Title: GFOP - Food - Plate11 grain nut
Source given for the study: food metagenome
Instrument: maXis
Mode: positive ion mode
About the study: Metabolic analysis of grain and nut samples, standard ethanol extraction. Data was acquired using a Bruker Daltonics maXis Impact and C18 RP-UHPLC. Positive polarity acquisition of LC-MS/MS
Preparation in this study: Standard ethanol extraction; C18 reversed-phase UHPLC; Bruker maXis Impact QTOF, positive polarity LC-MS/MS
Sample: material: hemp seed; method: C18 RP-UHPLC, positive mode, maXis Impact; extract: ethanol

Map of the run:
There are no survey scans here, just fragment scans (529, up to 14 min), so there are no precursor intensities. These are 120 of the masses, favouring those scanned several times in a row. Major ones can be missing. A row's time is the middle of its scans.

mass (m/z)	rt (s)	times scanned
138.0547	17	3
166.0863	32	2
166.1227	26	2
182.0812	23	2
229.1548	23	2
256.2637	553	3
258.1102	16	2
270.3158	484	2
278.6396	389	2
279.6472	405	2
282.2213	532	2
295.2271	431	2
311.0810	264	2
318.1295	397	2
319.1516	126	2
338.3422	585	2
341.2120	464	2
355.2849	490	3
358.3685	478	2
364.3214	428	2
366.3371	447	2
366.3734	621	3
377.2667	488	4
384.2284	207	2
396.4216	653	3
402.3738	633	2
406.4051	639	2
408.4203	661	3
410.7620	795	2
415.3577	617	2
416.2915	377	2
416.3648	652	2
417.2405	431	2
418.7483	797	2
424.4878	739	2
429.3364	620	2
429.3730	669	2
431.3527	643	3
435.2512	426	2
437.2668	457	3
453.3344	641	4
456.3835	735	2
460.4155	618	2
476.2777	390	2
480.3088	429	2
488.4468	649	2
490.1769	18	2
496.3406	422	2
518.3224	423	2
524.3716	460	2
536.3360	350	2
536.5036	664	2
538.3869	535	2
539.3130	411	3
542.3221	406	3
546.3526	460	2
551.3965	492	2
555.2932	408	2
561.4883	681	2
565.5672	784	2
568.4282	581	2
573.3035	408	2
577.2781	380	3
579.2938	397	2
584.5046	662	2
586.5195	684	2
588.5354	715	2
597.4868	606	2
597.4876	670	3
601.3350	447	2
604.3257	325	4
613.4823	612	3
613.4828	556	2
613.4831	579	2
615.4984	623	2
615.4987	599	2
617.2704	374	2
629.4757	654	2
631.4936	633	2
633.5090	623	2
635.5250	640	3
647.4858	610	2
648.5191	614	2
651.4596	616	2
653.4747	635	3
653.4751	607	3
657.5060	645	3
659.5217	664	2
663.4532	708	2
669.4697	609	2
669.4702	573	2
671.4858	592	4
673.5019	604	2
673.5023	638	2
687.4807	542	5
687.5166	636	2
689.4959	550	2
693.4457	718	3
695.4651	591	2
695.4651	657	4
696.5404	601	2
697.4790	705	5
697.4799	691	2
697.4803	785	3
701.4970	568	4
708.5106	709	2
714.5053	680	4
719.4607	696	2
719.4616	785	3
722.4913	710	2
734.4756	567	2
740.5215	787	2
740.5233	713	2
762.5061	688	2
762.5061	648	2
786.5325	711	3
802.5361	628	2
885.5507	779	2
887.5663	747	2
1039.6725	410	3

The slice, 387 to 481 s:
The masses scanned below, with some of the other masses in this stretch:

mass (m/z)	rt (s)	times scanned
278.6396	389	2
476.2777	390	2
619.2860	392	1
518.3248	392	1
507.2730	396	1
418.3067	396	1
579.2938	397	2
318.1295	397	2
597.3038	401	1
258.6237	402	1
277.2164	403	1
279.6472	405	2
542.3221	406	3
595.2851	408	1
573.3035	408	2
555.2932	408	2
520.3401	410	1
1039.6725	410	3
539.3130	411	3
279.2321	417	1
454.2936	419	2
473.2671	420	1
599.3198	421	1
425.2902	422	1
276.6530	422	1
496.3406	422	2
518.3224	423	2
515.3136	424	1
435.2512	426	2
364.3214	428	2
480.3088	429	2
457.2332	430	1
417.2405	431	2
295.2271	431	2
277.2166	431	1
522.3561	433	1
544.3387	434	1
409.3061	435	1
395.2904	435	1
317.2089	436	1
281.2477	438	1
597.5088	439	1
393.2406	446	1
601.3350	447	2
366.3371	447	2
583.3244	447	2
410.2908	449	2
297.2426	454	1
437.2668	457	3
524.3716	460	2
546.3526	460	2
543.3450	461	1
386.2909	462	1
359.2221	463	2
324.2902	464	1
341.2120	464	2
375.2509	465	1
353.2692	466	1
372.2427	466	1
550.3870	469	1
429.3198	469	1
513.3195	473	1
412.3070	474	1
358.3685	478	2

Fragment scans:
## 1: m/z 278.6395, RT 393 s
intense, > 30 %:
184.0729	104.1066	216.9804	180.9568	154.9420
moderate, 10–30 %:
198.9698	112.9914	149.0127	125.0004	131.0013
Formula: undetermined. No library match.

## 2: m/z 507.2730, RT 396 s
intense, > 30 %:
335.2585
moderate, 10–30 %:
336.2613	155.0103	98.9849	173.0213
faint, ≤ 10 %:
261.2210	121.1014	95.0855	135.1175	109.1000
Probably LPG 18:3, C24H43O9P, as [M+H]+.
Peak assignments:
335.2585 = C21H35O3+
261.2210 = C18H29O+
173.0213 = C3H10O6P+
155.0103 = C3H8O5P+
135.1175 = C10H15+
121.1014 = C9H13+
98.9849 = H4O4P+
95.0855 = C7H11+

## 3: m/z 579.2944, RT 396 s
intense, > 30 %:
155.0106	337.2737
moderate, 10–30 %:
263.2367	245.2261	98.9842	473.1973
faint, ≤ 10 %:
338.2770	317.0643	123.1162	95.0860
Best ion formula, uncertain: C27H48O11P+. Class: Glycerophospholipids.
Peak assignments:
337.2737 = C21H37O3+
317.0643 = C16H13O7+
263.2367 = C18H31O+
245.2261 = C18H29+
155.0106 = C3H8O5P+
123.1162 = C9H15+
98.9842 = H4O4P+
95.0860 = C7H11+

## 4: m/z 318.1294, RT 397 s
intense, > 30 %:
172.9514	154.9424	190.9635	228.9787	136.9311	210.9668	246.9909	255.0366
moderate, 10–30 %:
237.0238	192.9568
Formula: undetermined. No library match.

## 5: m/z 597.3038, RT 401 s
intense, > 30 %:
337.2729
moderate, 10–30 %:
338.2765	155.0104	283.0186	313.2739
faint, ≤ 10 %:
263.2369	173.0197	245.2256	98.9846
Tentatively the lipid LPI 18:2 (C27H49O12P, [M+H]+).
Peak assignments:
337.2729 = C21H37O3+
313.2739 = C19H37O3+
263.2369 = C18H31O+
245.2256 = C18H29+
155.0104 = C3H8O5P+
98.9846 = H4O4P+

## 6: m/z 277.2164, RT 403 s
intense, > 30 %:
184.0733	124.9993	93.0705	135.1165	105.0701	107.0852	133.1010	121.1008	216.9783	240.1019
By mass alone: 135.1165 C10H15+, 133.1010 C10H13+, 121.1008 C9H13+, 107.0852 C8H11+, 105.0701 C8H9+. Formula: undetermined. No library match.

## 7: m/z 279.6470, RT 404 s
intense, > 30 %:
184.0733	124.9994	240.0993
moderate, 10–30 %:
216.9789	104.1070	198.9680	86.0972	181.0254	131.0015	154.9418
Formula: undetermined. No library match.

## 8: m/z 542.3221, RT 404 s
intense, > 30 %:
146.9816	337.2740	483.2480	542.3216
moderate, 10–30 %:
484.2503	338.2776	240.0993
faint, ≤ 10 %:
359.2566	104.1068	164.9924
Ion C26H50NNaO7P+, likely [M+Na]+ of C26H50NO7P; structure open. Class: Glycerophospholipids.
Peak assignments:
483.2480 = C23H41NaO7P+
337.2740 = C21H37O3+
164.9924 = C2H7NaO5P+
146.9816 = C2H5NaO4P+
104.1068 = C5H14NO+

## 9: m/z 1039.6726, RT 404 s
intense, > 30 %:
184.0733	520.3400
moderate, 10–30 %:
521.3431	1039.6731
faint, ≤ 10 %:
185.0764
Elutes with scan 8, and the two masses fit one molecule, C26H50NO7P, as [M+Na]+ there and [2M+H]+ here. So this ion is probably C52H101N2O14P2+.
Peak assignments:
1039.6731 = C52H101N2O14P2+ (precursor)
184.0733 = C5H15NO4P+

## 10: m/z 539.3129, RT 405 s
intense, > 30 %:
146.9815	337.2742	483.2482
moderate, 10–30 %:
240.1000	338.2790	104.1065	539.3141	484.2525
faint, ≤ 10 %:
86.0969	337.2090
Losses from the precursor: C4H8 to 483.2482. By mass alone: 104.1065 C5H14NO+, 86.0969 C5H12N+. Formula: undetermined. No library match.

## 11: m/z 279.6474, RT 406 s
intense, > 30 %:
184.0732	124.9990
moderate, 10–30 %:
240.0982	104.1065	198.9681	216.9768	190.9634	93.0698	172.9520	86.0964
Formula: undetermined. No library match.

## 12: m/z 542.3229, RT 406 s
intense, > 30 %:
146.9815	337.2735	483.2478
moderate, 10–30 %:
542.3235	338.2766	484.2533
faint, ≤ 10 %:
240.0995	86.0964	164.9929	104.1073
Ion C26H50NNaO7P+, likely [M+Na]+ of C26H50NO7P; structure open. Class: Glycerophospholipids.
Peak assignments:
542.3235 = C26H50NNaO7P+ (precursor)
483.2478 = C23H41NaO7P+
337.2735 = C21H37O3+
164.9929 = C2H7NaO5P+
146.9815 = C2H5NaO4P+
104.1073 = C5H14NO+
86.0964 = C5H12N+

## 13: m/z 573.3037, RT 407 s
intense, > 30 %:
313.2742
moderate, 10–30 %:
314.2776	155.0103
Probably LPI 16:0, C25H49O12P, as [M+H]+.
Peak assignments:
313.2742 = C19H37O3+
155.0103 = C3H8O5P+

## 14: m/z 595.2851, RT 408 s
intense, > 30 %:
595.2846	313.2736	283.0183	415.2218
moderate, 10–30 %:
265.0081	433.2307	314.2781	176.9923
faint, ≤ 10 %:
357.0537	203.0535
Elutes with scan 13, and together they fit one molecule, C25H49O12P, as [M+H]+ there and [M+Na]+ here. Probably LPI 16:0, C25H49O12P, as [M+Na]+.
Peak assignments:
595.2846 = C25H49NaO12P+ (precursor)
433.2307 = C19H39NaO7P+
415.2218 = C19H37NaO6P+
313.2736 = C19H37O3+
283.0183 = C6H13NaO9P+
265.0081 = C6H11NaO8P+
203.0535 = C6H12NaO6+
176.9923 = C3H7NaO5P+

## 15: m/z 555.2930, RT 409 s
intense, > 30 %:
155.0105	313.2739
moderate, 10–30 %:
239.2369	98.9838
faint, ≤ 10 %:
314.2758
Probably LPI 16:0, C25H49O12P, as [M+H-H2O]+.
Peak assignments:
313.2739 = C19H37O3+
239.2369 = C16H31O+
155.0105 = C3H8O5P+
98.9838 = H4O4P+

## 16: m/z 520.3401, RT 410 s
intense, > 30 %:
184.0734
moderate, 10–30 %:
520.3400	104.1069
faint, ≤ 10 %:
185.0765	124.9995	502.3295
Appears at about the same time as scan 8, and together they fit one molecule, C26H50NO7P, as [M+Na]+ there and [M+H]+ here. Lipid: LPC 18:2 (C26H50NO7P, [M+H]+).
Peak assignments:
520.3400 = C26H51NO7P+ (precursor)
502.3295 = C26H49NO6P+
184.0734 = C5H15NO4P+
124.9995 = C2H6O4P+
104.1069 = C5H14NO+

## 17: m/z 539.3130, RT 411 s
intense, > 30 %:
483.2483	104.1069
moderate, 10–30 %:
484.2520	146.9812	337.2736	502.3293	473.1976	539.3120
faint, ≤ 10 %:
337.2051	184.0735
Losses from the precursor: C4H8 to 483.2483. By mass alone: 104.1069 C5H14NO+. Formula: undetermined. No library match.

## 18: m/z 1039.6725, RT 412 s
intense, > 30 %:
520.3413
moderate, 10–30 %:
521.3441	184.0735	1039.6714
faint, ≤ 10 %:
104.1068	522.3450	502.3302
Comes out with scan 16, and together they fit one molecule, C26H50NO7P, as [M+H]+ there and [2M+H]+ here. So this ion is probably C52H101N2O14P2+.

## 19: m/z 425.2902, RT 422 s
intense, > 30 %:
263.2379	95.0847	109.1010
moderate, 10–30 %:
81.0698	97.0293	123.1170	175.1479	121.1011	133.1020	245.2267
Composition C24H41O6+; not identified further.
Peak assignments:
245.2267 = C18H29+
175.1479 = C13H19+
133.1020 = C10H13+
123.1170 = C9H15+
121.1011 = C9H13+
109.1010 = C8H13+
97.0293 = C5H5O2+
95.0847 = C7H11+
81.0698 = C6H9+

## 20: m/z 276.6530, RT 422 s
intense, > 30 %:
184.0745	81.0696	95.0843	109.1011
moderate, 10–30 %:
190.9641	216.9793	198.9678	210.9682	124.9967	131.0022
Formula: undetermined. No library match.

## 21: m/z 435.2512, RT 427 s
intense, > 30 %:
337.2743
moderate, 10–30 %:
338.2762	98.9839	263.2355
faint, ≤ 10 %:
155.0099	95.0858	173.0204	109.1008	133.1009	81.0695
Tentatively the lipid LPA 18:2 (C21H39O7P, [M+H]+).
Peak assignments:
337.2743 = C21H37O3+
173.0204 = C3H10O6P+
155.0099 = C3H8O5P+
133.1009 = C10H13+
109.1008 = C8H13+
98.9839 = H4O4P+
95.0858 = C7H11+
81.0695 = C6H9+

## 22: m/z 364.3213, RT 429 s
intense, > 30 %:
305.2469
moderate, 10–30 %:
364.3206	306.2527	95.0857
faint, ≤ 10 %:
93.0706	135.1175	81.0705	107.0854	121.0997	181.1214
Ion C23H42NO2+, likely [M]+ of C23H42NO2; structure open. Class: Organonitrogen compounds.
Peak assignments:
364.3206 = C23H42NO2+ (precursor)
305.2469 = C20H33O2+
181.1214 = C11H17O2+
135.1175 = C10H15+
107.0854 = C8H11+
95.0857 = C7H11+
93.0706 = C7H9+
81.0705 = C6H9+

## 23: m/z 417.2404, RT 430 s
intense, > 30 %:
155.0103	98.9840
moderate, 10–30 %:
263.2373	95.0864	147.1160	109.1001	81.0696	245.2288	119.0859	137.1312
Best ion formula, uncertain: C21H38O6P+. Another ion of the same compound would help confirm this.
Peak assignments:
263.2373 = C18H31O+
155.0103 = C3H8O5P+
147.1160 = C11H15+
119.0859 = C9H11+
98.9840 = H4O4P+
95.0864 = C7H11+
81.0696 = C6H9+

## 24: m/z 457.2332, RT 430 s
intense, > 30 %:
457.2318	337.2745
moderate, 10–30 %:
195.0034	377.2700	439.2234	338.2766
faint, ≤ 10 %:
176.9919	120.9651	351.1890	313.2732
Elutes with scan 21, and together they fit one molecule, C21H39O7P, as [M+H]+ there and [M+Na]+ here. So this ion is probably C21H39NaO7P+.

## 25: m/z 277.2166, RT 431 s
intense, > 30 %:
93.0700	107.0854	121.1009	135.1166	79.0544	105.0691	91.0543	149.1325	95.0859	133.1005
Composition C18H29O2+; not identified further.
Peak assignments:
149.1325 = C11H17+
135.1166 = C10H15+
133.1005 = C10H13+
121.1009 = C9H13+
107.0854 = C8H11+
105.0691 = C8H9+
95.0859 = C7H11+
93.0700 = C7H9+
91.0543 = C7H7+
79.0544 = C6H7+

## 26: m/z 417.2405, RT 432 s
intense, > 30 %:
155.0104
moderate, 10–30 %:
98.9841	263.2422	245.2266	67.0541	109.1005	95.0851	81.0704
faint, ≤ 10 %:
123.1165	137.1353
Best ion formula, uncertain: C21H38O6P+.
Ranked candidates for C21H37O6P [M+H]+:
CPA(18:2(9Z,12Z)/0:0), CCCCCC=CCC=CCCCCCCCC(=O)OCC1COP(=O)(O)O1, p=43%
none of these, p=57%
Peak assignments:
245.2266 = C18H29+
155.0104 = C3H8O5P+
123.1165 = C9H15+
109.1005 = C8H13+
98.9841 = H4O4P+
95.0851 = C7H11+
81.0704 = C6H9+
67.0541 = C5H7+

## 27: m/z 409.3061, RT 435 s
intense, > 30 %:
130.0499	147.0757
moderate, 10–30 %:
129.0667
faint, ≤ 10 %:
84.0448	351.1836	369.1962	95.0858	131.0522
Tentatively the lipid FA 18:2 amide of glutamine (C23H40N2O4, [M+H]+).
Peak assignments:
147.0757 = C5H11N2O3+
130.0499 = C5H8NO3+
129.0667 = C5H9N2O2+
95.0858 = C7H11+
84.0448 = C4H6NO+

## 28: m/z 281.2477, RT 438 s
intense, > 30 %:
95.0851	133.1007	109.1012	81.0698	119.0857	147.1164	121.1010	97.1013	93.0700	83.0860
Composition C18H33O2+; not identified further. Class: Fatty Acyls.
Peak assignments:
147.1164 = C11H15+
133.1007 = C10H13+
121.1010 = C9H13+
119.0857 = C9H11+
109.1012 = C8H13+
97.1013 = C7H13+
95.0851 = C7H11+
93.0700 = C7H9+
83.0860 = C6H11+
81.0698 = C6H9+

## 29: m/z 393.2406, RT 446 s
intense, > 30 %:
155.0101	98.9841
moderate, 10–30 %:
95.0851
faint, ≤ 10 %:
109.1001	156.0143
Composition C19H38O6P+; not identified further. Class: Glycerophospholipids.
Peak assignments:
155.0101 = C3H8O5P+
109.1001 = C8H13+
98.9841 = H4O4P+
95.0851 = C7H11+

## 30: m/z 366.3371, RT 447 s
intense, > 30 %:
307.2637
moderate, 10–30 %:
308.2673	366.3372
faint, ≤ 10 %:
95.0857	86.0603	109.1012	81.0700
Ion C23H44NO2+, likely [M]+ of C23H44NO2; structure open.
Peak assignments:
366.3372 = C23H44NO2+ (precursor)
307.2637 = C20H35O2+
109.1012 = C8H13+
95.0857 = C7H11+
86.0603 = C4H8NO+
81.0700 = C6H9+

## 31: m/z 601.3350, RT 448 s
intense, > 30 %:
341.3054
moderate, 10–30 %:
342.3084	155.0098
Probably LPI 18:0, C27H53O12P, as [M+H]+.
Peak assignments:
341.3054 = C21H41O3+
155.0098 = C3H8O5P+

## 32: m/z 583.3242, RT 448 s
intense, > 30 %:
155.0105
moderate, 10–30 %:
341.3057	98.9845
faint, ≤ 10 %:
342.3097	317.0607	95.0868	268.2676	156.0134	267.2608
Probably LPI 18:0, C27H53O12P, as [M+H-H2O]+.
Peak assignments:
341.3057 = C21H41O3+
155.0105 = C3H8O5P+
98.9845 = H4O4P+

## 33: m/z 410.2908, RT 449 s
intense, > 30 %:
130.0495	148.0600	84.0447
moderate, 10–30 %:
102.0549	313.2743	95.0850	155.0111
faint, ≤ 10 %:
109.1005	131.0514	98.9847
Ion C23H40NO5+, likely [M+H]+ of C23H39NO5; structure open. Class: Carboxylic acids and derivatives.
Peak assignments:
313.2743 = C19H37O3+
148.0600 = C5H10NO4+
130.0495 = C5H8NO3+
109.1005 = C8H13+
102.0549 = C4H8NO2+
95.0850 = C7H11+
84.0447 = C4H6NO+

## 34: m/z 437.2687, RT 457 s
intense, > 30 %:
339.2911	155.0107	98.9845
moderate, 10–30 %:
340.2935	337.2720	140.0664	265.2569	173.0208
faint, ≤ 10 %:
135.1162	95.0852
Losses from the precursor: H3PO4 to 339.2911. By mass alone: 135.1162 C10H15+, 95.0852 C7H11+. Formula: undetermined. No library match.

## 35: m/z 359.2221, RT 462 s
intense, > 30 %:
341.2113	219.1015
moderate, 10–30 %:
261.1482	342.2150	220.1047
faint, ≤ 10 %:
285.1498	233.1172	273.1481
C22H30O4, [M+H]+: Cannabidiolic acid or an isomer (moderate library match). C=C(C)C1CCC(C)=CC1c1c(O)cc(CCCCC)c(C(=O)O)c1O.
Peak assignments:
341.2113 = C22H29O3+
273.1481 = C17H21O3+
261.1482 = C16H21O3+
233.1172 = C14H17O3+
219.1015 = C13H15O3+

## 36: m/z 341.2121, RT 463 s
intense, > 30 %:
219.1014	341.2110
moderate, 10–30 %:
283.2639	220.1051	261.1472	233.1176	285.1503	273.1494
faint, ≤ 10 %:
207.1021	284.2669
Comes out with scan 35, and the two masses fit one molecule, C22H30O4, as [M+H]+ there and [M+H-H2O]+ here. That would make the ion C22H29O3+.
Peak assignments:
341.2110 = C22H29O3+ (precursor)
233.1176 = C14H17O3+
219.1014 = C13H15O3+
207.1021 = C12H15O3+

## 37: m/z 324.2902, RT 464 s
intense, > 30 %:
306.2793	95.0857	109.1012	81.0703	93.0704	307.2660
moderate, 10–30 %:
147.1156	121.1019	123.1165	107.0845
Ion C20H38NO2+, likely [M+H]+ of C20H37NO2; structure open.
Peak assignments:
306.2793 = C20H36NO+
123.1165 = C9H15+
121.1019 = C9H13+
109.1012 = C8H13+
107.0845 = C8H11+
95.0857 = C7H11+
93.0704 = C7H9+
81.0703 = C6H9+

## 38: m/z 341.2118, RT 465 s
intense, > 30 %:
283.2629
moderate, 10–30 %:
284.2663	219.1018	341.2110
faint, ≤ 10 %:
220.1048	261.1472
Appears at about the same time as scan 35, and together they fit one molecule, C22H30O4, as [M+H]+ there and [M+H-H2O]+ here. The ion is then C22H29O3+.

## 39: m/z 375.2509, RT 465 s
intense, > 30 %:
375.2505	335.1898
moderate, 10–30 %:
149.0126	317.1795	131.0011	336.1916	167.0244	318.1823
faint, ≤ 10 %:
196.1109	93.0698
Composition C21H36NaO4+; not identified further. Another ion of the same compound would help confirm this. Much of the strong signal is not assigned to this ion.

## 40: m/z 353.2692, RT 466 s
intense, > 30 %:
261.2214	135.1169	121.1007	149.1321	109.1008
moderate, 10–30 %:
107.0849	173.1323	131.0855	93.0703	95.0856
Tentatively the lipid MG 18:3 (C21H36O4, [M+H]+).
Peak assignments:
261.2214 = C18H29O+
173.1323 = C13H17+
149.1321 = C11H17+
135.1169 = C10H15+
131.0855 = C10H11+
121.1007 = C9H13+
109.1008 = C8H13+
107.0849 = C8H11+
95.0856 = C7H11+
93.0703 = C7H9+

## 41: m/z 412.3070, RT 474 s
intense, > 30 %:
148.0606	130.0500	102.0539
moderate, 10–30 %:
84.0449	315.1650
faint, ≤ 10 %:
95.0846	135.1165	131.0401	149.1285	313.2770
Tentatively the lipid FA 18:1 amide of glutamic acid (C23H41NO5, [M+H]+).
Peak assignments:
148.0606 = C5H10NO4+
135.1165 = C10H15+
130.0500 = C5H8NO3+
102.0539 = C4H8NO2+
95.0846 = C7H11+
84.0449 = C4H6NO+

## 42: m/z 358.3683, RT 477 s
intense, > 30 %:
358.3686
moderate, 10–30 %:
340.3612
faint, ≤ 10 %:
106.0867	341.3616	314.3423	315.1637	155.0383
Best ion formula, uncertain: C22H48NO2+. A better scan would help confirm this.

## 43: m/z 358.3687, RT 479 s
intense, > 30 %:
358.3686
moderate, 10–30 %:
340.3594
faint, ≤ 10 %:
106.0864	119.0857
Best ion formula, uncertain: C22H48NO2+.

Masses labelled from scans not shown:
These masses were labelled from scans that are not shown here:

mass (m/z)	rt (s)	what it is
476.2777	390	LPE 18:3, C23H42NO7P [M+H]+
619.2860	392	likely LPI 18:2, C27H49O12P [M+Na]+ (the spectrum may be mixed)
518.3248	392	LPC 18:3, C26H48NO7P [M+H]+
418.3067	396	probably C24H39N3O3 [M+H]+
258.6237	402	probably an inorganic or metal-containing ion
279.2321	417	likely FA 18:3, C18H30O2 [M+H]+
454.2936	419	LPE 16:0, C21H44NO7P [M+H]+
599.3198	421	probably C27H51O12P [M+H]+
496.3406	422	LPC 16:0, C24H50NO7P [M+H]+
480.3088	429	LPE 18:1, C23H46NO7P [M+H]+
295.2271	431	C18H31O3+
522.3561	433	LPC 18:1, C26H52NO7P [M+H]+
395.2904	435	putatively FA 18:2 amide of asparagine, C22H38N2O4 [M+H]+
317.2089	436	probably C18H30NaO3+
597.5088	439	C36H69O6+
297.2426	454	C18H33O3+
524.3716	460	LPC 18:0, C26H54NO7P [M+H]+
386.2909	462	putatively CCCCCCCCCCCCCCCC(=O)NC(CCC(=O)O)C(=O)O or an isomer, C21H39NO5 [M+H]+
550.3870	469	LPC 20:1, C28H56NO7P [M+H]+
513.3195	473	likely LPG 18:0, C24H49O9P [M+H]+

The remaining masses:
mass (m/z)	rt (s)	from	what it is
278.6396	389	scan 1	not assigned
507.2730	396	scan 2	likely LPG 18:3, C24H43O9P [M+H]+
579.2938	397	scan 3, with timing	probably [M+H-H2O]+ of the molecule that gives 597.3038 (tentatively LPI 18:2)
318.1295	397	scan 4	not assigned
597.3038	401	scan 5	tentatively LPI 18:2, C27H49O12P [M+H]+
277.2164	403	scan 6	not assigned
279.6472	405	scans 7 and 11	not assigned
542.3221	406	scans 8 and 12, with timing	probably [M+Na]+ of the molecule that gives 520.3401 (LPC 18:2)
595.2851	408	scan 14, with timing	probably [M+Na]+ of the molecule that gives 573.3035 (likely LPI 16:0)
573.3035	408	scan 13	likely LPI 16:0, C25H49O12P [M+H]+
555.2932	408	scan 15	likely LPI 16:0, C25H49O12P [M+H-H2O]+
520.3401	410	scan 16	LPC 18:2, C26H50NO7P [M+H]+
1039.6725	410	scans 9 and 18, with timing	probably [2M+H]+ of the molecule that gives 520.3401 (LPC 18:2)
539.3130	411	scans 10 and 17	not assigned
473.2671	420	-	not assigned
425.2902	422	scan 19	C24H41O6+
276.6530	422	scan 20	not assigned
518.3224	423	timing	probably [M+Na]+ of the molecule that gives 496.3406 (LPC 16:0)
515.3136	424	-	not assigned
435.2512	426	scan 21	tentatively LPA 18:2, C21H39O7P [M+H]+
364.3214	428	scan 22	probably C23H42NO2 [M]+
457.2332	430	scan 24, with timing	probably [M+Na]+ of the molecule that gives 435.2512 (tentatively LPA 18:2)
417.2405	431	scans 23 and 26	tentatively C21H38O6P+
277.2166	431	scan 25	C18H29O2+
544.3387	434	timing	probably [M+Na]+ of the molecule that gives 522.3561 (LPC 18:1)
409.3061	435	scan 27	tentatively FA 18:2 amide of glutamine, C23H40N2O4 [M+H]+
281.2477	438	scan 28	C18H33O2+
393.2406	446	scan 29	C19H38O6P+
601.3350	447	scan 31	likely LPI 18:0, C27H53O12P [M+H]+
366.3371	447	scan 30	probably C23H44NO2 [M]+
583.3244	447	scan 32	likely LPI 18:0, C27H53O12P [M+H-H2O]+
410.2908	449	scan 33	probably C23H39NO5 [M+H]+
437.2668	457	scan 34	not assigned
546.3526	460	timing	probably [M+Na]+ of the molecule that gives 524.3716 (LPC 18:0)
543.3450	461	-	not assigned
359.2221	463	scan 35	tentatively Cannabidiolic acid or an isomer, C22H30O4 [M+H]+
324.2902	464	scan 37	probably C20H37NO2 [M+H]+
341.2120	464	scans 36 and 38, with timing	probably [M+H-H2O]+ of the molecule that gives 359.2221 (tentatively Cannabidiolic acid or an isomer)
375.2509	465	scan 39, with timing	probably [M+Na]+ of the molecule that gives 353.2692 (tentatively MG 18:3)
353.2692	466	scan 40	tentatively MG 18:3, C21H36O4 [M+H]+
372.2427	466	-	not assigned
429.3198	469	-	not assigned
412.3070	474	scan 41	tentatively FA 18:1 amide of glutamic acid, C23H41NO5 [M+H]+
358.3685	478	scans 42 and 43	tentatively C22H48NO2+

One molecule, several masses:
- At 401 s, 2 masses probably come from one molecule, tentatively LPI 18:2 (C27H49O12P): 597.3038 [M+H]+ and 579.2938 [M+H-H2O]+.
- At 408 s, 2 masses probably come from one molecule, likely LPI 16:0 (C25H49O12P): 573.3035 [M+H]+ and 595.2851 [M+Na]+.
- At 410 s, 3 masses probably come from one molecule, LPC 18:2 (C26H50NO7P): 520.3401 [M+H]+, 542.3221 [M+Na]+ and 1039.6725 [2M+H]+.
- At 422 s, 2 masses probably come from one molecule, LPC 16:0 (C24H50NO7P): 496.3406 [M+H]+ and 518.3224 [M+Na]+.
- At 426 s, 2 masses probably come from one molecule, tentatively LPA 18:2 (C21H39O7P): 435.2512 [M+H]+ and 457.2332 [M+Na]+.
- At 433 s, 2 masses probably come from one molecule, LPC 18:1 (C26H52NO7P): 522.3561 [M+H]+ and 544.3387 [M+Na]+.
- At 460 s, 2 masses probably come from one molecule, LPC 18:0 (C26H54NO7P): 524.3716 [M+H]+ and 546.3526 [M+Na]+.
- At 463 s, 2 masses probably come from one molecule, tentatively Cannabidiolic acid or an isomer (C22H30O4): 359.2221 [M+H]+ and 341.2120 [M+H-H2O]+.
- At 466 s, 2 masses probably come from one molecule, tentatively MG 18:3 (C21H36O4): 353.2692 [M+H]+ and 375.2509 [M+Na]+.